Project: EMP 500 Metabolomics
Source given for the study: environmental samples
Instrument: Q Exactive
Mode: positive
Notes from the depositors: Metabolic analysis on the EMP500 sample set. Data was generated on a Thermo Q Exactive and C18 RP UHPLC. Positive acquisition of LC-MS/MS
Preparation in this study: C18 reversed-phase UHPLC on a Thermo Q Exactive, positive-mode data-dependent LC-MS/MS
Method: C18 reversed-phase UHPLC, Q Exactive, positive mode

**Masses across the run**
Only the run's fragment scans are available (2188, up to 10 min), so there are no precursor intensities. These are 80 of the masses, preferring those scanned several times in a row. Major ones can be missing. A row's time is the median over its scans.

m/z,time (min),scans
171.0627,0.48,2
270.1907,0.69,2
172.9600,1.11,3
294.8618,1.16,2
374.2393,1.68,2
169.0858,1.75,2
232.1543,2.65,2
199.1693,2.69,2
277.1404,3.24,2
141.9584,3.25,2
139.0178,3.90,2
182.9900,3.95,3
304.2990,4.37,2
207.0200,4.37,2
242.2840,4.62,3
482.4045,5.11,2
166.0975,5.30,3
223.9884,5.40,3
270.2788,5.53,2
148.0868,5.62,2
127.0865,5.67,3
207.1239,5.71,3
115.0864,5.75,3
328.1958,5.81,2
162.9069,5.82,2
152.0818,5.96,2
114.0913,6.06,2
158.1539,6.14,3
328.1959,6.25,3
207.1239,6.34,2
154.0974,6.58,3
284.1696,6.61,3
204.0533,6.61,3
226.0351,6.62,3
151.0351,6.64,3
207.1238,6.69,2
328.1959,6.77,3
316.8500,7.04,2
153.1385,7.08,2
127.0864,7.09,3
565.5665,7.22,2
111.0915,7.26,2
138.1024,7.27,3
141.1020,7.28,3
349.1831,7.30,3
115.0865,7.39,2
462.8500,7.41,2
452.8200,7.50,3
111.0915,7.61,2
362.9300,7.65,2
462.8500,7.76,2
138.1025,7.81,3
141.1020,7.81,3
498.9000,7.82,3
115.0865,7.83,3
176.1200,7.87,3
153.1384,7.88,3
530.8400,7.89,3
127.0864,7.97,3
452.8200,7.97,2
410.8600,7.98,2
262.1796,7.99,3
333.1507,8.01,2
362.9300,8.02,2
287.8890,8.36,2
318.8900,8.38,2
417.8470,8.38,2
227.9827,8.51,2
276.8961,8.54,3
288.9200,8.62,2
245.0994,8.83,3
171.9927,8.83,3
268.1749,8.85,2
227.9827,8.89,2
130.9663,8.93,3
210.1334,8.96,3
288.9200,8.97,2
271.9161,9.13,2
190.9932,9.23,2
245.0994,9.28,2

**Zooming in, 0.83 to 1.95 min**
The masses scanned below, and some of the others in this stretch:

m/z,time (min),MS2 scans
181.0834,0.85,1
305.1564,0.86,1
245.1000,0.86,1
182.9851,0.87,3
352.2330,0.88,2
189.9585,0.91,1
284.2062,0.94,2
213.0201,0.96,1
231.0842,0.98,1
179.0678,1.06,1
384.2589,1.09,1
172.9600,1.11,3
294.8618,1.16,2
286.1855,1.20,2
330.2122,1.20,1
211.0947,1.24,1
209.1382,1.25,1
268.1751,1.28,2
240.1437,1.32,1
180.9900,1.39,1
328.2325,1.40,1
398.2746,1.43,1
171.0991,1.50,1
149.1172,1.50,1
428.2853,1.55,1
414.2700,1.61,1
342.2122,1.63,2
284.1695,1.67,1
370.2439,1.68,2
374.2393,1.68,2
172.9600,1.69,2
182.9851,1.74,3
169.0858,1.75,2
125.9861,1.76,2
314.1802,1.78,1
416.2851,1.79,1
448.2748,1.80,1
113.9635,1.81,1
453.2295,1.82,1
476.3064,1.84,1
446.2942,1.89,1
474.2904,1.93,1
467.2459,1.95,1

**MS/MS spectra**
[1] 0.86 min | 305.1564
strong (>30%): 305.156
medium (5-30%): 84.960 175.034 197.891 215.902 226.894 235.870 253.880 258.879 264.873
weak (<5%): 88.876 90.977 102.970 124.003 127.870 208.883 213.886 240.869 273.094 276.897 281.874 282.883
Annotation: Ion formula C12H26NaO7+; adduct and structure open. This ion alone may not settle the call.

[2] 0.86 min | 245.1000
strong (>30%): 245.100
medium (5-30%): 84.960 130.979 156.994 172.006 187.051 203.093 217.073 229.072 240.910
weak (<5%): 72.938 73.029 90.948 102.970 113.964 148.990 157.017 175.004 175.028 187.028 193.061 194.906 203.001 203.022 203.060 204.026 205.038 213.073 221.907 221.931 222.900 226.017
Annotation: Ion formula C9H18NaO6+; adduct and structure open. This ion alone may not settle the call.

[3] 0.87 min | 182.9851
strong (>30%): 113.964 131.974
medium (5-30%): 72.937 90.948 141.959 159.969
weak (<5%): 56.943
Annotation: Likely inorganic or metal-containing ion.

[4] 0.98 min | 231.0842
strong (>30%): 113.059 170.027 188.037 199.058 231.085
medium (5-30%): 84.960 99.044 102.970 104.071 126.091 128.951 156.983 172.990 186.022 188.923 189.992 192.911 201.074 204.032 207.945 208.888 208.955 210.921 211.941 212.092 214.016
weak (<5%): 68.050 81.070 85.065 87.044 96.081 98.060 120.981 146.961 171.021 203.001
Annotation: Precursor loses CH2O to 201.074, CH4O to 199.058. By mass alone: 126.091 C7H12NO+.

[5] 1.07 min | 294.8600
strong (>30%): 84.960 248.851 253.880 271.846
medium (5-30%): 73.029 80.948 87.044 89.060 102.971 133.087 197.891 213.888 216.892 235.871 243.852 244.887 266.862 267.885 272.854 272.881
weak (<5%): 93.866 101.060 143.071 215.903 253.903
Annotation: Likely inorganic or metal-containing ion.

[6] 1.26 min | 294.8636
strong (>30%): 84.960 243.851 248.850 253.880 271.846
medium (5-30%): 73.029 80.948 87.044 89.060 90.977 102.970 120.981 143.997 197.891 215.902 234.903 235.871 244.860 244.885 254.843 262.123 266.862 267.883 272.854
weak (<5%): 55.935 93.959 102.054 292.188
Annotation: Likely inorganic or metal-containing ion.

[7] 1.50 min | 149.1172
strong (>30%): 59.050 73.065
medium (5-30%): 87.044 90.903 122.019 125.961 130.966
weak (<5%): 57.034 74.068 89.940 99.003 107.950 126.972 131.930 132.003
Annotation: Likely formula C7H16O3 ([M+H]+, ion C7H17O3+). Class: Organooxygen compounds.
Peak formulas, by exact mass: 59.050 = C3H7O+ loss of C4H10O2 | 73.065 = C4H9O+ loss of C3H8O2 | 87.044 = C4H7O2+

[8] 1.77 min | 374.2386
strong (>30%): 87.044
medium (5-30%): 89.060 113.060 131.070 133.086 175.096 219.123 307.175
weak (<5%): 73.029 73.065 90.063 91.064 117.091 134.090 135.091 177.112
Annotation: By mass alone: 89.060 C4H9O2+, 87.044 C4H7O2+. Possible markers: 89.060 (polyethylene glycol unit).

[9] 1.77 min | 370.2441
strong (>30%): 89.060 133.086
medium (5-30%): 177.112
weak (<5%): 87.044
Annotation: Likely formula C16H32O8 ([M+NH4]+, ion C16H36NO8+).
Chance of each structure: 35% 1,4,7,10,13,16,19,22-octaoxacyclotetracosane, C1COCCOCCOCCOCCOCCOCCOCCO1 as [M+NH4]+ | 4% NCCOCCOCCOCCOCCOCCOCCOCCO as [M+H]+ | 61% something else
Peak formulas, by exact mass: 89.060 = C4H9O2+ | 177.112 = C8H17O4+ loss of C8H19NO4

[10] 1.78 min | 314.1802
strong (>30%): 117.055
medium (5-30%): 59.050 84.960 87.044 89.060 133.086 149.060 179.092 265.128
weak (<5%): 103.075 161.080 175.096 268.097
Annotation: Ion formula probably C12H28NO8+. This ion alone may not settle the call.
Peak formulas, by exact mass: 59.050 = C3H7O+ | 87.044 = C4H7O2+ | 89.060 = C4H9O2+ | 117.055 = C5H9O3+ | 149.060 = C9H9O2+ | 179.092 = C7H15O5+ loss of C5H13NO3 | 265.128 = C11H21O7+

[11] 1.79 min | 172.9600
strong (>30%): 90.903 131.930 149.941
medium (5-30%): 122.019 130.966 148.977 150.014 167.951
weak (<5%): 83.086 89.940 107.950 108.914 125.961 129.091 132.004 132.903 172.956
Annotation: Likely inorganic or metal-containing ion.

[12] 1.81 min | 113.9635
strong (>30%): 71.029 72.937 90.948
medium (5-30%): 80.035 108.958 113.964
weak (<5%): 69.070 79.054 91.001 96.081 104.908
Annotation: Probably not a sample metabolite as such: iron adduct ion, FeC2H4NO+.

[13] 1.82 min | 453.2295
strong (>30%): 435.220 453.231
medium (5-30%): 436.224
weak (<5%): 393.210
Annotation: Ion formula probably C28H29N4O2+. A better scan would help confirm this.
Peak formulas, by exact mass: 435.220 = C28H27N4O+ loss of H2O | 453.231 = precursor

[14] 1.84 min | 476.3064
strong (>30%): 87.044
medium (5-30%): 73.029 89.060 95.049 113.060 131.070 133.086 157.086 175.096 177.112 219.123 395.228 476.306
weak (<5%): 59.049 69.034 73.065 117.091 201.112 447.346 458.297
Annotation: [M+NH4]+ of C20H42O11, probably decaethylene glycol, OCCOCCOCCOCCOCCOCCOCCOCCOCCOCCO. Class: Organooxygen compounds.
Chance of each structure for C20H42O11 [M+NH4]+: 73% decaethylene glycol, OCCOCCOCCOCCOCCOCCOCCOCCOCCOCCO | 3% COC(COCCOCCOCCOCCOCCOCCOCCOCCO)OC | 24% something else
Peak formulas, by exact mass: 73.029 = C3H5O2+ | 87.044 = C4H7O2+ | 89.060 = C4H9O2+ (*CCOCCO) | 95.049 = C6H7O+ | 113.060 = C6H9O2+ | 131.070 = C6H11O3+ | 157.086 = C8H13O3+ | 175.096 = C8H15O4+ | 177.112 = C8H17O4+ (*CCOCCOCCOCCO) | 219.123 = C10H19O5+ | 395.228 = C18H35O9+ | 476.306 = precursor

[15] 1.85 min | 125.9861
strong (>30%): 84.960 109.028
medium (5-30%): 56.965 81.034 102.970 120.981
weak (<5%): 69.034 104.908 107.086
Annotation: Likely inorganic or metal-containing ion.

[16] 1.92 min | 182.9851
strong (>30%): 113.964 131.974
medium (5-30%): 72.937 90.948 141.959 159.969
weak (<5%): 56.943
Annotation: Likely inorganic or metal-containing ion.

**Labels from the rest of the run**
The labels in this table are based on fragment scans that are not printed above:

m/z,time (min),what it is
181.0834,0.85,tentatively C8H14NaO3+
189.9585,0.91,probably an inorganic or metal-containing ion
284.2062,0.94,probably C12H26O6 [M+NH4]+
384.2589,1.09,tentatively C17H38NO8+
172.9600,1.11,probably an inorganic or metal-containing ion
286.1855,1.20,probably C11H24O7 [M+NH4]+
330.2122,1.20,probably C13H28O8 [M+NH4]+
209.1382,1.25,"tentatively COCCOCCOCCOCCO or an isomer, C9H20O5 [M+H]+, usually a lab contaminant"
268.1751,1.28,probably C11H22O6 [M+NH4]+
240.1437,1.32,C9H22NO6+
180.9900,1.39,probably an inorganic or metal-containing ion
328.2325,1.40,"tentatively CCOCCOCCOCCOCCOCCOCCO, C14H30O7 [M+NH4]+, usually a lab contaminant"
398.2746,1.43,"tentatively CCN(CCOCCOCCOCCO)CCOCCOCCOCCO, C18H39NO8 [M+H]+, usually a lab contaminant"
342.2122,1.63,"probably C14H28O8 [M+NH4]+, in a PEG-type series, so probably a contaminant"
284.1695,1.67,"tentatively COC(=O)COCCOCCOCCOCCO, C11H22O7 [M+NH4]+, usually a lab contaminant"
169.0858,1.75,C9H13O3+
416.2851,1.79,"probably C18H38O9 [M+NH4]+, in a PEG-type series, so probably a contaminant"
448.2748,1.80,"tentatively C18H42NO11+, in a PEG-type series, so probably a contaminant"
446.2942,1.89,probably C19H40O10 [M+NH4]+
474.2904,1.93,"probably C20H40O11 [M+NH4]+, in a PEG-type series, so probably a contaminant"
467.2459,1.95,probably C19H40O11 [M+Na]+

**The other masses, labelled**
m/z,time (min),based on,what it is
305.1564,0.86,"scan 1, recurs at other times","probably C12H26NaO7+ (perhaps background, or a peak's tail)"
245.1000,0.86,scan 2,probably C9H18NaO6+
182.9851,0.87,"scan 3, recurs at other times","probably an inorganic or metal-containing ion (perhaps background, or a peak's tail)"
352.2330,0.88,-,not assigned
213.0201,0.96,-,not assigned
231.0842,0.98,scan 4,not assigned
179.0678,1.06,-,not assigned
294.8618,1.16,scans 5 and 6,probably an inorganic or metal-containing ion
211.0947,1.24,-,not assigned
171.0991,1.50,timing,probably [M+Na]+ of the molecule that gives 149.1172 (C7H16O3)
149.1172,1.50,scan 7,probably C7H16O3 [M+H]+
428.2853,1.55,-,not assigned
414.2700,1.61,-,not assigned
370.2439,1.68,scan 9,probably C16H32O8 [M+NH4]+
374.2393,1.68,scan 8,not assigned
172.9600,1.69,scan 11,probably an inorganic or metal-containing ion
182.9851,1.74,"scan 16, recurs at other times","probably an inorganic or metal-containing ion (perhaps background, or a peak's tail)"
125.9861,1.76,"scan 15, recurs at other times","probably an inorganic or metal-containing ion (perhaps background, or a peak's tail)"
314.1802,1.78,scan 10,tentatively C12H28NO8+
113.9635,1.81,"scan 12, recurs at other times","probably an iron adduct ion (perhaps background, or a peak's tail)"
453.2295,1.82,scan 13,tentatively C28H29N4O2+
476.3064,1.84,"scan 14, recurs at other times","likely decaethylene glycol, C20H42O11 [M+NH4]+, usually a lab contaminant (perhaps background, or a peak's tail)"

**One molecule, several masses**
- At 1.50 min, 2 masses probably come from one molecule, C7H16O3: 149.1172 [M+H]+ and 171.0991 [M+Na]+.